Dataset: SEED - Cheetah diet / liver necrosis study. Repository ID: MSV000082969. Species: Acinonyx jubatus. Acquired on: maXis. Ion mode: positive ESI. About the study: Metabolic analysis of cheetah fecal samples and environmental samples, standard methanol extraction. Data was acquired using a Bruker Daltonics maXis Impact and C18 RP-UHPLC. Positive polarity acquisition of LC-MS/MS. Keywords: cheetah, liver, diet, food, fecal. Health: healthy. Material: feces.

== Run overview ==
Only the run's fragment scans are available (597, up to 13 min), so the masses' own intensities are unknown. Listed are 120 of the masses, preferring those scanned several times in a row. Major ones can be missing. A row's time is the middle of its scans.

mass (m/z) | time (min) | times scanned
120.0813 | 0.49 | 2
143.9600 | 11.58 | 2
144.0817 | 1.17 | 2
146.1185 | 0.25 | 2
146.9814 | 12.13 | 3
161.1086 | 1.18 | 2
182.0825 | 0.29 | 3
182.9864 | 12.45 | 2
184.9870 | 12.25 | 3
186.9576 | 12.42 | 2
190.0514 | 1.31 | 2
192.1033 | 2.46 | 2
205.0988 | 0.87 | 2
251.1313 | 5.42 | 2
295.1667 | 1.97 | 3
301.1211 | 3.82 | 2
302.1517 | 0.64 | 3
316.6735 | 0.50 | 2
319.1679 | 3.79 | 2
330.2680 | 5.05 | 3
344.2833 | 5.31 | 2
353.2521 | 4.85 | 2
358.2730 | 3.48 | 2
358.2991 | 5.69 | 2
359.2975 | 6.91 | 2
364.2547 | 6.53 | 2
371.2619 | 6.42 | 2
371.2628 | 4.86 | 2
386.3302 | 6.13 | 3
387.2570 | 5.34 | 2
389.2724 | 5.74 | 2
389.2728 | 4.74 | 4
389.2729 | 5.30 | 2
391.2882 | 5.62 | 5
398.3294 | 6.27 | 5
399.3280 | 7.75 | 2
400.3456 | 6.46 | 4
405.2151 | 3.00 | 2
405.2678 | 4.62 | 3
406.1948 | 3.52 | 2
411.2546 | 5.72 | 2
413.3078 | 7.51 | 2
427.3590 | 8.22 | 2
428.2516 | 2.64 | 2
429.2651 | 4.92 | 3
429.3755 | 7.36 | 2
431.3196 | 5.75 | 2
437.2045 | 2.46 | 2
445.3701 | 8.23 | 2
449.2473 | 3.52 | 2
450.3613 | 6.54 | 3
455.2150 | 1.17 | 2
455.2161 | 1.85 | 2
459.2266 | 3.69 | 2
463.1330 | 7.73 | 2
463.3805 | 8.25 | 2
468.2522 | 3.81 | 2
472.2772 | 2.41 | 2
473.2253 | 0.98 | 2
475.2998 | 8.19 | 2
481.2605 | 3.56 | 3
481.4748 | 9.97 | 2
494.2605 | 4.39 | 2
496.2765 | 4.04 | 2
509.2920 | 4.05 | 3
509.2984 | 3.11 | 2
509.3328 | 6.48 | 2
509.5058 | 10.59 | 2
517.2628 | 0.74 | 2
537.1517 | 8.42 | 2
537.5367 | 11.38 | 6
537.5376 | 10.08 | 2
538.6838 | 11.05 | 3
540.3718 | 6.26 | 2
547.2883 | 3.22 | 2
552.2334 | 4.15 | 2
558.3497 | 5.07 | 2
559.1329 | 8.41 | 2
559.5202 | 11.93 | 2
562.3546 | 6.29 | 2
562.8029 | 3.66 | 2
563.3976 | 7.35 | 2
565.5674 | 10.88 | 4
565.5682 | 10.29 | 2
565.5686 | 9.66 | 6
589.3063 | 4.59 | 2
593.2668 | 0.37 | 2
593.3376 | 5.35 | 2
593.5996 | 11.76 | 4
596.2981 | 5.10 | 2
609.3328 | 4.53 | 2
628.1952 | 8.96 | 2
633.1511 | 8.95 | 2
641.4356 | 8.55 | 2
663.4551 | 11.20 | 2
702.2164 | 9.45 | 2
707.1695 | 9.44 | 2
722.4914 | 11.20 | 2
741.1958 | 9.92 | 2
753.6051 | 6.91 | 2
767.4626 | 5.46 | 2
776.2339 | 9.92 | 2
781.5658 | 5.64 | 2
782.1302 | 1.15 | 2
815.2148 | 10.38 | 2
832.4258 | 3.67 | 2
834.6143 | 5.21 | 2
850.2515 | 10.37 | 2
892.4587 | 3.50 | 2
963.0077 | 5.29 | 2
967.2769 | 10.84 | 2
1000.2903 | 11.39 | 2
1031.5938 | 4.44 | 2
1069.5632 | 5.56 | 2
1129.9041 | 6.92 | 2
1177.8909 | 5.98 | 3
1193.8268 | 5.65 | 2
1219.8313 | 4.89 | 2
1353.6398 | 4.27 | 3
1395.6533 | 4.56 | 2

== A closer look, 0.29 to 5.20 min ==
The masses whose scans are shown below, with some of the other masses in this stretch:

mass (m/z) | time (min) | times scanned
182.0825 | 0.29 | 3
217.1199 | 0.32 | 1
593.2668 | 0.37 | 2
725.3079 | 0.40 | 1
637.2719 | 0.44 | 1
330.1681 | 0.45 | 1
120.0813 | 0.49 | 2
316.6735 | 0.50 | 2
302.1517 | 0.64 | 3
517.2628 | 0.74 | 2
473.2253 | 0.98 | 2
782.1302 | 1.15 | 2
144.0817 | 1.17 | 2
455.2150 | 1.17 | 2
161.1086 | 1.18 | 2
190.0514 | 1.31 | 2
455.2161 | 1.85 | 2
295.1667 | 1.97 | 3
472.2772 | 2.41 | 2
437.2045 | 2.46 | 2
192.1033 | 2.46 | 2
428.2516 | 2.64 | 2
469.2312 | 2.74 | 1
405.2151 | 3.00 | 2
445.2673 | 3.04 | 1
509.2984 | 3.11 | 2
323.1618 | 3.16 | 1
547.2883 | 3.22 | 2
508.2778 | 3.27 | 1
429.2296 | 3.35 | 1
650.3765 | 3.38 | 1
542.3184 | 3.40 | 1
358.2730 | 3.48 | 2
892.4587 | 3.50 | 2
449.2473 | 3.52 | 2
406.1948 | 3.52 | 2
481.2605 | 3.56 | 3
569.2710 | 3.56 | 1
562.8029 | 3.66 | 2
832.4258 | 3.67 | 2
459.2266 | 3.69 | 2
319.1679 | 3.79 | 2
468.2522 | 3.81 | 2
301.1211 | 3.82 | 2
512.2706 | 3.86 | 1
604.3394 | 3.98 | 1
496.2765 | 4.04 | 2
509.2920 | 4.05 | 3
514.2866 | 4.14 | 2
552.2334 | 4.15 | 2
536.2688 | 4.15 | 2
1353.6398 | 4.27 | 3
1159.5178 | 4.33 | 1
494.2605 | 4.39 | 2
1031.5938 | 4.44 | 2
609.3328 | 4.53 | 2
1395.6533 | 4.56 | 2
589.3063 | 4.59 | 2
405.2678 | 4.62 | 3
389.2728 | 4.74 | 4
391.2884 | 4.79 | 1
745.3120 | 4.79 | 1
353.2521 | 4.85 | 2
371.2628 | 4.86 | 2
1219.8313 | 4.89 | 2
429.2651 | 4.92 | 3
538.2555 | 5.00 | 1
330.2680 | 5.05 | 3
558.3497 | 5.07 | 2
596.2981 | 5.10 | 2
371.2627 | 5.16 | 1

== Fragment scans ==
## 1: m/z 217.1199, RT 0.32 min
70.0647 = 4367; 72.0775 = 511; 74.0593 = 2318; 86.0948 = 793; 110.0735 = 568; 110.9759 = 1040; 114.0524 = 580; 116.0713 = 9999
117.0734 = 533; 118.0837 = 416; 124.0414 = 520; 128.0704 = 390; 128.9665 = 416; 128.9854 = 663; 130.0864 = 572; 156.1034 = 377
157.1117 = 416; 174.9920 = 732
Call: Likely formula C9H16N2O4 ([M+H]+, ion C9H17N2O4+). Likely class: Carboxylic acids and derivatives. This scan alone may not settle the call.
Fragment ions: 70.0647 C4H8N+ | 116.0713 C5H10NO2+ | 124.0414 C6H6NO2+ | 130.0864 C6H12NO2+ (loss of C3H5NO2)
Structure candidates for C9H16N2O4 [M+H]+, most likely first: H-thr-pro-oh, CC(O)C(N)C(=O)N1CCCC1C(=O)O: 0.11 | not listed: 0.89

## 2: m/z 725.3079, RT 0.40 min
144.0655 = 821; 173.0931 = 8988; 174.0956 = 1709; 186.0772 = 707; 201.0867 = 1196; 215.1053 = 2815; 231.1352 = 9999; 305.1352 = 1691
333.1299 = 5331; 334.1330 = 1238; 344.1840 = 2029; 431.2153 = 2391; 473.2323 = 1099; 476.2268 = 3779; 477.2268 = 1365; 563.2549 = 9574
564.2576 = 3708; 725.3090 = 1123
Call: Best ion formula, uncertain: C29H49N4O17+.
Fragment ions: 173.0931 C7H13N2O3+ | 186.0772 C8H12NO4+ | 215.1053 C9H15N2O4+ | 231.1352 C10H19N2O4+ | 344.1840 C15H26N3O6+ | 473.2323 C22H35NO10+• | 476.2268 C20H34N3O10+ | 477.2268 C21H35NO11+• | 725.3090 C29H49N4O17+ precursor

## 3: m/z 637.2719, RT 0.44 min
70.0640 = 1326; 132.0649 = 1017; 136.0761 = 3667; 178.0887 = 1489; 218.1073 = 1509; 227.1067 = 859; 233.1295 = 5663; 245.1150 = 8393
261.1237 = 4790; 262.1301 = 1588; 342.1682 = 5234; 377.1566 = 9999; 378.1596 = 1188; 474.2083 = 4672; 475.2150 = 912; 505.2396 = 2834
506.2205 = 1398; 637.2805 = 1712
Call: Likely formula C29H40N4O12 ([M+H]+, ion C29H41N4O12+). Likely class: Carboxylic acids and derivatives.
Fragment ions: 136.0761 C8H10NO+ | 178.0887 C10H12NO2+ | 218.1073 C12H14N2O2+• | 233.1295 C13H17N2O2+ | 245.1150 C10H17N2O5+ | 262.1301 C11H20NO6+ | 342.1682 C15H24N3O6+ | 474.2083 C27H28N3O5+ | 637.2805 C29H41N4O12+ precursor

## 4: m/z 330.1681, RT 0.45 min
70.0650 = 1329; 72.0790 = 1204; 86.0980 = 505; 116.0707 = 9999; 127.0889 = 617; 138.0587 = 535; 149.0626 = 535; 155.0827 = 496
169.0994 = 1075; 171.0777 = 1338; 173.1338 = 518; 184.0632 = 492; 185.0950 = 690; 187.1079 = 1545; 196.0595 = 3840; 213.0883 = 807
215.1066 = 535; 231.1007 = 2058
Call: [M+H]+ of C14H23N3O6; probably Val-Asp-Pro, CC(C)C(N)C(=O)NC(CC(=O)O)C(=O)N1CCCC1C(=O)O or a near isomer. Likely class: Carboxylic acids and derivatives.
Fragment ions: 70.0650 C4H8N+ | 86.0980 C5H12N+ | 116.0707 C5H10NO2+ | 155.0827 C7H11N2O2+ | 169.0994 C8H13N2O2+ | 171.0777 C7H11N2O3+ | 173.1338 C13H17+ | 213.0883 C9H13N2O4+ | 231.1007 C9H15N2O5+ (loss of C5H9NO)

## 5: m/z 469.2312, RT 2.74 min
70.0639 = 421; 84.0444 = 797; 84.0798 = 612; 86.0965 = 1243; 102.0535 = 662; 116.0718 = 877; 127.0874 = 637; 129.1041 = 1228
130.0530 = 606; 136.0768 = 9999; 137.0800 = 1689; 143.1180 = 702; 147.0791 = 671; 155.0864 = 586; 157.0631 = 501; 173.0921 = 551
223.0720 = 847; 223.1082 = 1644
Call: Likely formula C21H32N4O8 ([M+H]+, ion C21H33N4O8+). Likely class: Polypeptides. This scan alone may not settle the call.
Fragment ions: 84.0444 C4H6NO+ | 86.0965 C5H12N+ | 116.0718 C5H10NO2+ | 127.0874 C6H11N2O+ | 129.1041 C6H13N2O+ | 136.0768 C8H10NO+ | 143.1180 C7H15N2O+ | 155.0864 C12H11+ | 157.0631 C6H9N2O3+ | 223.0720 C10H11N2O4+ | 223.1082 C11H15N2O3+

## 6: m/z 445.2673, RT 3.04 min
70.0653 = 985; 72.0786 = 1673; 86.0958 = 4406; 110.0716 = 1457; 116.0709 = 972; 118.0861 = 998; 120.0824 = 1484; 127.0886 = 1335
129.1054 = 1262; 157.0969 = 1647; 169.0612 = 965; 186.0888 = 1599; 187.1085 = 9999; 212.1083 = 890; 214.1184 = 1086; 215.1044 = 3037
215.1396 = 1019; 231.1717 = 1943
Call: Likely formula C20H36N4O7 ([M+H]+, ion C20H37N4O7+). Likely class: Polypeptides. This scan alone may not settle the call.
Fragment ions: 70.0653 C4H8N+ | 110.0716 C5H8N3+ | 116.0709 C5H10NO2+ | 120.0824 C8H10N+ | 127.0886 C6H11N2O+ | 169.0612 C7H9N2O3+ | 186.0888 C7H12N3O3+ | 187.1085 C8H15N2O3+ | 212.1083 C14H14NO+ | 215.1044 C9H15N2O4+ | 215.1396 C10H19N2O3+ | 231.1717 C11H23N2O3+
Structure candidates for C20H36N4O7 [M+H]+, most likely first: CC(C)CC(NC(=O)C(NC(=O)C(N)CC(=O)O)C(C)C)C(=O)NC(C(=O)O)C(C)C (in silico): 0.13 | CCC(C)C(NC(=O)C(NC(=O)C(N)CC(=O)O)C(C)C)C(=O)NC(C(=O)O)C(C)C (in silico): 0.04 | not listed: 0.83

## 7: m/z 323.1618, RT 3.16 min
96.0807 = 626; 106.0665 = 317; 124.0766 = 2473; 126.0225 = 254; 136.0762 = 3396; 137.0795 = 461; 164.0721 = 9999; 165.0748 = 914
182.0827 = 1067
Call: Ion formula C16H23N2O5+; adduct and structure open.
Fragment ions: 96.0807 C6H10N+ | 124.0766 C7H10NO+ | 136.0762 C8H10NO+ | 164.0721 C9H10NO2+ | 182.0827 C9H12NO3+

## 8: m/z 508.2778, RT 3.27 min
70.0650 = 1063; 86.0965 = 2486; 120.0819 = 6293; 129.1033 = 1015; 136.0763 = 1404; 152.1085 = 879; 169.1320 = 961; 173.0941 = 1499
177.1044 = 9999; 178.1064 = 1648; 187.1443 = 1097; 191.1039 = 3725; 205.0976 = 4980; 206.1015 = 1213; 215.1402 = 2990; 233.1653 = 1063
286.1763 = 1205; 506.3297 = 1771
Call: Likely formula C24H37N5O7 ([M+H]+, ion C24H38N5O7+).
Fragment ions: 70.0650 C4H8N+ | 86.0965 C5H12N+ | 120.0819 C8H10N+ | 129.1033 C6H13N2O+ | 136.0763 C8H10NO+ | 152.1085 C9H14NO+ | 173.0941 C7H13N2O3+ | 177.1044 C10H13N2O+ | 191.1039 C7H15N2O4+ | 215.1402 C10H19N2O3+ | 286.1763 C8H24N5O6+

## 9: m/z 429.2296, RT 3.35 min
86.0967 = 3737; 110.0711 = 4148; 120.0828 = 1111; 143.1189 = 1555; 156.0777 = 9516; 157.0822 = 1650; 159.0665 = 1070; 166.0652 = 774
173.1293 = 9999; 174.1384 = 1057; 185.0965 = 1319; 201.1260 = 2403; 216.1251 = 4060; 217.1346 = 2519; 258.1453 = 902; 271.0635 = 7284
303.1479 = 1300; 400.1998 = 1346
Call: Fragments with one fitting formula: 156.0777 C6H10N3O2+, 120.0828 C8H10N+, 86.0967 C5H12N+. Commonly read as 86.0967 (leucine or isoleucine immonium), though other structures fit.

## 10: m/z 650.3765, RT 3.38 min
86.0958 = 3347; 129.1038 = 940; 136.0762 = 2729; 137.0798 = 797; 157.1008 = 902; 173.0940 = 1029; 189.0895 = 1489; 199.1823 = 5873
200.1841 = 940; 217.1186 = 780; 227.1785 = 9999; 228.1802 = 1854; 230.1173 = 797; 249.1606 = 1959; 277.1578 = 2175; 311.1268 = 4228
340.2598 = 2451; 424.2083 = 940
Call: Fragments with one fitting formula: 129.1038 C6H13N2O+.

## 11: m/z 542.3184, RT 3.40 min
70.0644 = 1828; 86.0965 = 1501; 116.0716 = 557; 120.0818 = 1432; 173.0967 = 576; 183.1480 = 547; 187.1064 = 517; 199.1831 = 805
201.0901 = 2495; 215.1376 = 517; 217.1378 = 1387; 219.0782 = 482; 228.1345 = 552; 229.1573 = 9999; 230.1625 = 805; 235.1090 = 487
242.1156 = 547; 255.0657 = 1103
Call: Likely formula C25H43N5O8 ([M+H]+, ion C25H44N5O8+).
Fragment ions: 86.0965 C5H12N+ | 116.0716 C5H10NO2+ | 120.0818 C8H10N+ | 173.0967 C12H13O+ | 199.1831 C11H23N2O+ | 201.0901 C11H11N3O+• | 219.0782 C11H11N2O3+ | 229.1573 C11H21N2O3+ | 235.1090 C12H15N2O3+ | 242.1156 C10H16N3O4+

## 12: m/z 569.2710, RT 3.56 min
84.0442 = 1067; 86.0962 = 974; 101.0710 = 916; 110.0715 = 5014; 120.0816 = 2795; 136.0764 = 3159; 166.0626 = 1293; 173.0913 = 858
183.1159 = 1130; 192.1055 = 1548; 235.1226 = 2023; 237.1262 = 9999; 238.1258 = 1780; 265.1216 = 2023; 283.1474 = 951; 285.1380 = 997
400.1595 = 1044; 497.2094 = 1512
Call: Fragments with one fitting formula: 120.0816 C8H10N+, 110.0715 C5H8N3+, 101.0710 C4H9N2O+, 86.0962 C5H12N+. Commonly read as 120.0816 (phenylalanine immonium), 110.0715 (histidine immonium), though other structures fit.

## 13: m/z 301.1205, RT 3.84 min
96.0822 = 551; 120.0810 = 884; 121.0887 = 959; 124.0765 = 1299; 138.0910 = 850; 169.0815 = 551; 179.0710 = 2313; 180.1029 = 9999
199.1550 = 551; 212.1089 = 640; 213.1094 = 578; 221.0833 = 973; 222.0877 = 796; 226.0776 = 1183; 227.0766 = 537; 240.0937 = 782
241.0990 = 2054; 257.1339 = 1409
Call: Precursor loses C2H4O2 to 241.0990. Fragments with one fitting formula: 96.0822 C6H10N+.

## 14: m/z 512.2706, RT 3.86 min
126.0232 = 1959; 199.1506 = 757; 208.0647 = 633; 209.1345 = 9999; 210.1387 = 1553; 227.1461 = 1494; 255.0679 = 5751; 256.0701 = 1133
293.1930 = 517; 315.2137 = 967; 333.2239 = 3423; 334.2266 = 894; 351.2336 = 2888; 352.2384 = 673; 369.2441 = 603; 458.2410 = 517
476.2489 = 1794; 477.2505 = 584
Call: Likely formula C26H41NO7S ([M+H]+, ion C26H42NO7S+). Likely class: Steroids and steroid derivatives.
Fragment ions: 126.0232 C2H8NO3S+ | 199.1506 C15H19+ | 208.0647 C7H14NO4S+ | 209.1345 C16H17+ | 227.1461 C16H19O+ | 255.0679 C15H11O4+ | 315.2137 C24H27+ | 333.2239 C24H29O+ | 351.2336 C24H31O2+ | 369.2441 C24H33O3+ | 458.2410 C26H36NO4S+ (loss of 3 H2O) | 476.2489 C26H38NO5S+ (loss of 2 H2O)
Structure candidates for C26H41NO7S [M+H]+, most likely first: CC(CCC(=O)NCCS(=O)(=O)O)C1CCC2C3C(O)CC4=CC(=O)CCC4(C)C3CC(O)C12C (in silico): 0.11 | not listed: 0.89

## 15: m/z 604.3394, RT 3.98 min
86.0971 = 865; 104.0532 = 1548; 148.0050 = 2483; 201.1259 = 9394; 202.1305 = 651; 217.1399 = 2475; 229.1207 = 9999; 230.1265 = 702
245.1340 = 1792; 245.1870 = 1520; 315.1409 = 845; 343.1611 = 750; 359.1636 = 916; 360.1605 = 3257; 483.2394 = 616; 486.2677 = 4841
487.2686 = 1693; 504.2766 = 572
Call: Likely formula C27H49N5O8S ([M+H]+, ion C27H50N5O8S+). Likely class: Carboxylic acids and derivatives.
Fragment ions: 86.0971 C5H12N+ | 104.0532 C4H10NS+ | 201.1259 C9H17N2O3+ | 217.1399 C10H21N2OS+ | 229.1207 C10H17N2O4+ | 245.1870 C12H25N2O3+ | 343.1611 C17H27O5S+ | 359.1636 C11H27N4O7S+ | 360.1605 C15H26N3O5S+ | 486.2677 C23H40N3O6S+ | 504.2766 C23H42N3O7S+

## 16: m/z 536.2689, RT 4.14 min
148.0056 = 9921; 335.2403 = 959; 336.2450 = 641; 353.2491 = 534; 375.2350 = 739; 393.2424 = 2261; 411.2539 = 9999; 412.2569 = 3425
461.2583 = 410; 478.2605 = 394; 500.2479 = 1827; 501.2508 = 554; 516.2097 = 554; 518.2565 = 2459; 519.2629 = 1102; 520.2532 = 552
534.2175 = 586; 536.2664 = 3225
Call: Ion formula C26H43NNaO7S+; adduct and structure open. Likely class: Steroids and steroid derivatives.
Fragment ions: 148.0056 C2H7NNaO3S+ | 411.2539 C24H36NaO4+ | 518.2565 C26H41NNaO6S+ (loss of H2O) | 536.2664 C26H43NNaO7S+ precursor

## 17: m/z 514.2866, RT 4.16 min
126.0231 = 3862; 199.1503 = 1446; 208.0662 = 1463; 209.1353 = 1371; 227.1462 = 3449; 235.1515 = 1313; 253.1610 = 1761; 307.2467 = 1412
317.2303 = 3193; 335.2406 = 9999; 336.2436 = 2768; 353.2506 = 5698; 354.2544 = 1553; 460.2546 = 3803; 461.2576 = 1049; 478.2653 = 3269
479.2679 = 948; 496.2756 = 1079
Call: [M+H]+ of C26H43NO7S, probably 7-oxo-taurodeoxycholate, CC(CCC(=O)NCCS(=O)(=O)O)C1CCC2C3C(=O)CC4CC(O)CCC4(C)C3CC(O)C12C. Likely class: Steroids and steroid derivatives.
Fragment ions: 126.0231 C2H8NO3S+ | 199.1503 C15H19+ | 208.0662 C7H14NO4S+ (*C(C)CCC(=O)NCCS(=O)(=O)O) | 209.1353 C16H17+ | 227.1462 C16H19O+ | 235.1515 C18H19+ | 253.1610 C18H21O+ | 307.2467 C20H35S+ | 317.2303 C24H29+ | 335.2406 C24H31O+ | 353.2506 C24H33O2+ | 460.2546 C26H38NO4S+ (loss of 3 H2O) | 478.2653 C26H40NO5S+ (loss of 2 H2O) | 496.2756 C26H42NO6S+ (loss of H2O)
Structure candidates for C26H43NO7S [M+H]+, most likely first: 7-oxo-taurodeoxycholate, CC(CCC(=O)NCCS(=O)(=O)O)C1CCC2C3C(=O)CC4CC(O)CCC4(C)C3CC(O)C12C: 0.70 | not listed: 0.30

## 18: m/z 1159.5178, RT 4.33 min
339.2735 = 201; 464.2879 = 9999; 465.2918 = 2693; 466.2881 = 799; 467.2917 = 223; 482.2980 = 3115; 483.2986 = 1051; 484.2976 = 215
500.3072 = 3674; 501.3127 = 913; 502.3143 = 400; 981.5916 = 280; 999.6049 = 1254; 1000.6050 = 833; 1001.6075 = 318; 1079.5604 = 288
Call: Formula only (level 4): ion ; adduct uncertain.

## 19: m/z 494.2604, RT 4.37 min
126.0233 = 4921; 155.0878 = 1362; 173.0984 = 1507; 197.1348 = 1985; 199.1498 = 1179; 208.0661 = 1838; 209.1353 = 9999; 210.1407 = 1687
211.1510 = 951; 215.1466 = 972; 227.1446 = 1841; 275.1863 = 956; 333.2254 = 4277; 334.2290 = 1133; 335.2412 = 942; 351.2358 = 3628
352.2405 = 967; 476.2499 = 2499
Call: Ion formula C26H40NO6S+; adduct and structure open. Likely class: Steroids and steroid derivatives.
Fragment ions: 126.0233 C2H8NO3S+ | 155.0878 C12H11+ | 173.0984 C12H13O+ | 197.1348 C15H17+ | 199.1498 C15H19+ | 208.0661 C7H14NO4S+ | 209.1353 C16H17+ | 211.1510 C16H19+ | 227.1446 C16H19O+ | 476.2499 C26H38NO5S+ (loss of H2O)
Structure candidates, most likely first: CC(CCC(=O)NCCS(=O)(=O)O)C1CCC2C3C(O)CC4=CC(=O)CCC4(C)C3CC(O)C12C as [M+H-H2O]+ (in silico): 0.12 | CC(CCC(=O)NCCS(=O)(=O)O)C1CCC2C3C=CC4=CC(=O)CCC4(C)C3CC(O)C12C as [M+H]+ (in silico): 0.09 | not listed: 0.79

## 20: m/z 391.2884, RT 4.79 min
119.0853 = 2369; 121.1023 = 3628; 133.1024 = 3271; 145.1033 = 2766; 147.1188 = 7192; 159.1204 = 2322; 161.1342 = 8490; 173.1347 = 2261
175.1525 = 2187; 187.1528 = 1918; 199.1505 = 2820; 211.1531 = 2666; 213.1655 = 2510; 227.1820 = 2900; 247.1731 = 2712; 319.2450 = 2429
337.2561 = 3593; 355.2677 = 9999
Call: Level 3: related to the [M+H-H2O]+ ion of a known compound, COC(=O)CCC(C)C1CC(O)C2C3C(O)CC4CC(O)CCC4(C)C3CCC12C, with -CH2 (-14.0157 Da). That gives C24H39O4+. The scaffold is a hypothesis.
Fragment ions: 121.1023 C9H13+ | 133.1024 C10H13+ | 145.1033 C11H13+ | 147.1188 C11H15+ | 161.1342 C12H17+ | 173.1347 C13H17+ | 199.1505 C15H19+ | 213.1655 C16H21+ | 227.1820 C17H23+ | 319.2450 C24H31+ | 337.2561 C24H33O+ (loss of 3 H2O) | 355.2677 C24H35O2+ (loss of 2 H2O)

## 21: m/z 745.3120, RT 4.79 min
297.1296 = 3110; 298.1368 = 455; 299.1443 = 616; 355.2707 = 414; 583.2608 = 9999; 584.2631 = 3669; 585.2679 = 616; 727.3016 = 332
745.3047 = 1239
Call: Best ion formula, uncertain: C39H45N4O11+. This scan alone may not settle the call.
Fragment ions: 297.1296 C22H17O+ | 298.1368 C20H16N3+ | 583.2608 C33H35N4O6+

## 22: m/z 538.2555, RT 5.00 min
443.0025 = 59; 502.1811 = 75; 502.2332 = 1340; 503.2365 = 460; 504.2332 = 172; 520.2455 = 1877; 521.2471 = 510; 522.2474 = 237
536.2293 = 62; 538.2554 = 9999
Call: Best ion formula, uncertain: C30H34F2N3O4+. This scan alone may not settle the call.
Fragment ions: 502.2332 C30H30F2N3O2+ (loss of 2 H2O) | 504.2332 C29H31FN3O4+ (loss of CH3F) | 520.2455 C30H32F2N3O3+ (loss of H2O) | 538.2554 C30H34F2N3O4+ precursor
Structure candidates for C30H33F2N3O4 [M+H]+, most likely first: CC(C)(O)c1ccc(CN2CCC(c3ccc4ncc(C5CCC(=O)NC5=O)cc4c3F)C(C)(O)C2)cc1F: 0.20 | Cc1cccc(C(F)F)c1Oc1ccc(C(C)(C)O)cc1-c1cn(C)c(=O)c2[nH]c(C(=O)NC(C)(C)C)cc12: 0.05 | not listed: 0.75

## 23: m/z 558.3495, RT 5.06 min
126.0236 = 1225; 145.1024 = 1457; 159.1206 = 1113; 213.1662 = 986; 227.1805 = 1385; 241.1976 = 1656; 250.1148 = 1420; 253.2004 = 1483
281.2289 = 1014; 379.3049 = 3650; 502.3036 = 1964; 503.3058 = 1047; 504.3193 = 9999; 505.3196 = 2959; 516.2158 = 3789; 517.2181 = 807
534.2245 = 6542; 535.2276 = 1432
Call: Likely formula C29H51NO7S ([M+H]+, ion C29H52NO7S+). Likely class: Steroids and steroid derivatives.
Fragment ions: 126.0236 C2H8NO3S+ | 145.1024 C11H13+ | 159.1206 C9H19S+ | 213.1662 C16H21+ | 227.1805 C17H23+ | 241.1976 C18H25+ | 253.2004 C16H29S+ | 281.2289 C21H29+ | 503.3058 C26H47O7S+ (loss of C3H5N) | 504.3193 C29H46NO4S+ (loss of 3 H2O)
Structure candidates for C29H51NO7S [M+H]+, most likely first: CC(CCCC(C)C1CCC2C3C(O)CC4CC(O)CCC4(C)C3CC(O)C12C)C(=O)NCCS(=O)(=O)O: 0.44 | not listed: 0.56

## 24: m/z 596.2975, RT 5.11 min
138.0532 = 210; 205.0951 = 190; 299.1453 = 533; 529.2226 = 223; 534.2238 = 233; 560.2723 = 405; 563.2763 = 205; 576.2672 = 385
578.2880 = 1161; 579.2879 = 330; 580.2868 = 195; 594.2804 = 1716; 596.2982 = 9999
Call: Precursor loses H2O to 578.2880. Tentative formulas, best first: C26H46NO14+, score 0.48.

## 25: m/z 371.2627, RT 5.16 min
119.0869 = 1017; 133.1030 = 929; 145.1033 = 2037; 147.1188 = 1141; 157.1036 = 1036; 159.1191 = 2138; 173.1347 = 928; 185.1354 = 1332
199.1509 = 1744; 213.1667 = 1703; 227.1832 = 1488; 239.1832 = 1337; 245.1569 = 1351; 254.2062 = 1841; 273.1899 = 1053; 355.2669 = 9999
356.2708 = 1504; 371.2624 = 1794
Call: Ion formula C24H35O3+; adduct and structure open. Some main peaks are unassigned, so the spectrum may be mixed.

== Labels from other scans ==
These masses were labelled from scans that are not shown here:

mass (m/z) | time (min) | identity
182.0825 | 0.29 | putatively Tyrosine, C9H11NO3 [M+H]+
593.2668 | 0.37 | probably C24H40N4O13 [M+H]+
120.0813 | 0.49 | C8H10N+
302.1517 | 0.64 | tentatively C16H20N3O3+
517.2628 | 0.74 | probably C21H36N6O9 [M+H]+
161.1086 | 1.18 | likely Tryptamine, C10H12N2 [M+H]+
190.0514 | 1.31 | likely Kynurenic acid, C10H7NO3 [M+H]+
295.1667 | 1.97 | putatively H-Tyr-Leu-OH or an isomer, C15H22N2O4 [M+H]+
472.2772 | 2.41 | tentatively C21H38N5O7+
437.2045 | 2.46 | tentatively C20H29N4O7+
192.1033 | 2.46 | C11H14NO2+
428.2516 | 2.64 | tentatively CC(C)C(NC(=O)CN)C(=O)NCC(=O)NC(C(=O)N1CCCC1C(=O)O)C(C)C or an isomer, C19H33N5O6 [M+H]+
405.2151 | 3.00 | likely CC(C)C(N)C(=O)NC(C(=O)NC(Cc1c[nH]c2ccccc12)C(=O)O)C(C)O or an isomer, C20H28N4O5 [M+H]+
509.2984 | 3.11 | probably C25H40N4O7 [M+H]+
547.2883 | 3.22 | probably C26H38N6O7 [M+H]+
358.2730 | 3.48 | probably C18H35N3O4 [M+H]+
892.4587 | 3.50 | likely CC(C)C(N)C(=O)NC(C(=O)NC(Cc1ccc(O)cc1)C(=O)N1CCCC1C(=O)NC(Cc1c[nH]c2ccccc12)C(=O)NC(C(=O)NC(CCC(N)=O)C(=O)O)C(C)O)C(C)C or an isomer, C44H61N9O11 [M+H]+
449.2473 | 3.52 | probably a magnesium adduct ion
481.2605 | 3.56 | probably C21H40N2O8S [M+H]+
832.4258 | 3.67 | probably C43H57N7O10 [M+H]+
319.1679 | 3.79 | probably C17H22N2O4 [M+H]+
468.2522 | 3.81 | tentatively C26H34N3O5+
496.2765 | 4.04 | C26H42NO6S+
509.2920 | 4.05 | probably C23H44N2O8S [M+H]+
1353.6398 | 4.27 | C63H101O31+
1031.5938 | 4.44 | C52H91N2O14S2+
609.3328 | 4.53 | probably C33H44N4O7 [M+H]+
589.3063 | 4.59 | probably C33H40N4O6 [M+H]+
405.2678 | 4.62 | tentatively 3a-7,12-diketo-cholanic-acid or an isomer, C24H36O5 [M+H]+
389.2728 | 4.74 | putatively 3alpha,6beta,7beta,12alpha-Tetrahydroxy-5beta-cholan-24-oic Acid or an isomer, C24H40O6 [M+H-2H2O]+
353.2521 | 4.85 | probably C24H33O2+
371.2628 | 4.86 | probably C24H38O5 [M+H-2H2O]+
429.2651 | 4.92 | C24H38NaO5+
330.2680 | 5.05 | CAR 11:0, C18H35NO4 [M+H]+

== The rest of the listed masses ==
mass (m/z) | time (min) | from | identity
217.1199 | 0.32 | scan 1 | probably C9H16N2O4 [M+H]+
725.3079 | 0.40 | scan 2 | tentatively C29H49N4O17+
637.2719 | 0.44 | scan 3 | probably C29H40N4O12 [M+H]+
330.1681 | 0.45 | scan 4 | likely Val-Asp-Pro or an isomer, C14H23N3O6 [M+H]+
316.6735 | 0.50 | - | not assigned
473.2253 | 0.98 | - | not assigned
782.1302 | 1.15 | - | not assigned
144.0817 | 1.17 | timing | probably [M+H-NH3]+ of the molecule that gives 161.1086 (likely Tryptamine)
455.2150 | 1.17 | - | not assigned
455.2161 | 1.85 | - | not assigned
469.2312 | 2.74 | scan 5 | probably C21H32N4O8 [M+H]+
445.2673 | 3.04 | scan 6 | probably C20H36N4O7 [M+H]+
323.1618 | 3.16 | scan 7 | C16H23N2O5+
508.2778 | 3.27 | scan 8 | probably C24H37N5O7 [M+H]+
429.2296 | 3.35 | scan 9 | not assigned
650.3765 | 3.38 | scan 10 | not assigned
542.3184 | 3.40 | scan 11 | probably C25H43N5O8 [M+H]+
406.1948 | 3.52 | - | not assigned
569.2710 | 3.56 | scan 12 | not assigned
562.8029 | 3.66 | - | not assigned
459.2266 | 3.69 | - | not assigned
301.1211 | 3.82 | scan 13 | not assigned
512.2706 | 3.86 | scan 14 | probably C26H41NO7S [M+H]+
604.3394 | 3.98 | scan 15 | probably C27H49N5O8S [M+H]+
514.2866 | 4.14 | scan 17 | likely 7-oxo-taurodeoxycholate, C26H43NO7S [M+H]+
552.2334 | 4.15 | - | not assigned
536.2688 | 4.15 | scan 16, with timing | probably [M+Na]+ of the molecule that gives 514.2866 (likely 7-oxo-taurodeoxycholate)
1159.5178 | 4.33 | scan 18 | not assigned
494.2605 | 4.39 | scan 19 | C26H40NO6S+
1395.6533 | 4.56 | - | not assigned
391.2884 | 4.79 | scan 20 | C24H39O4+
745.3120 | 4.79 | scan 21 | tentatively C39H45N4O11+
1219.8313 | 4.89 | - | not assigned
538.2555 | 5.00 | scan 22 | tentatively C30H34F2N3O4+
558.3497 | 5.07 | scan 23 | probably C29H51NO7S [M+H]+
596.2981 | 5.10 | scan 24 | not assigned
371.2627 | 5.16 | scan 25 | probably C24H35O3+ (the spectrum may be mixed)

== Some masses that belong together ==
- At 1.18 min, 2 masses probably come from one molecule, likely Tryptamine (C10H12N2): 161.1086 [M+H]+ and 144.0817 [M+H-NH3]+.
- At 4.14 min, 2 masses probably come from one molecule, likely 7-oxo-taurodeoxycholate (C26H43NO7S): 514.2866 [M+H]+ and 536.2688 [M+Na]+.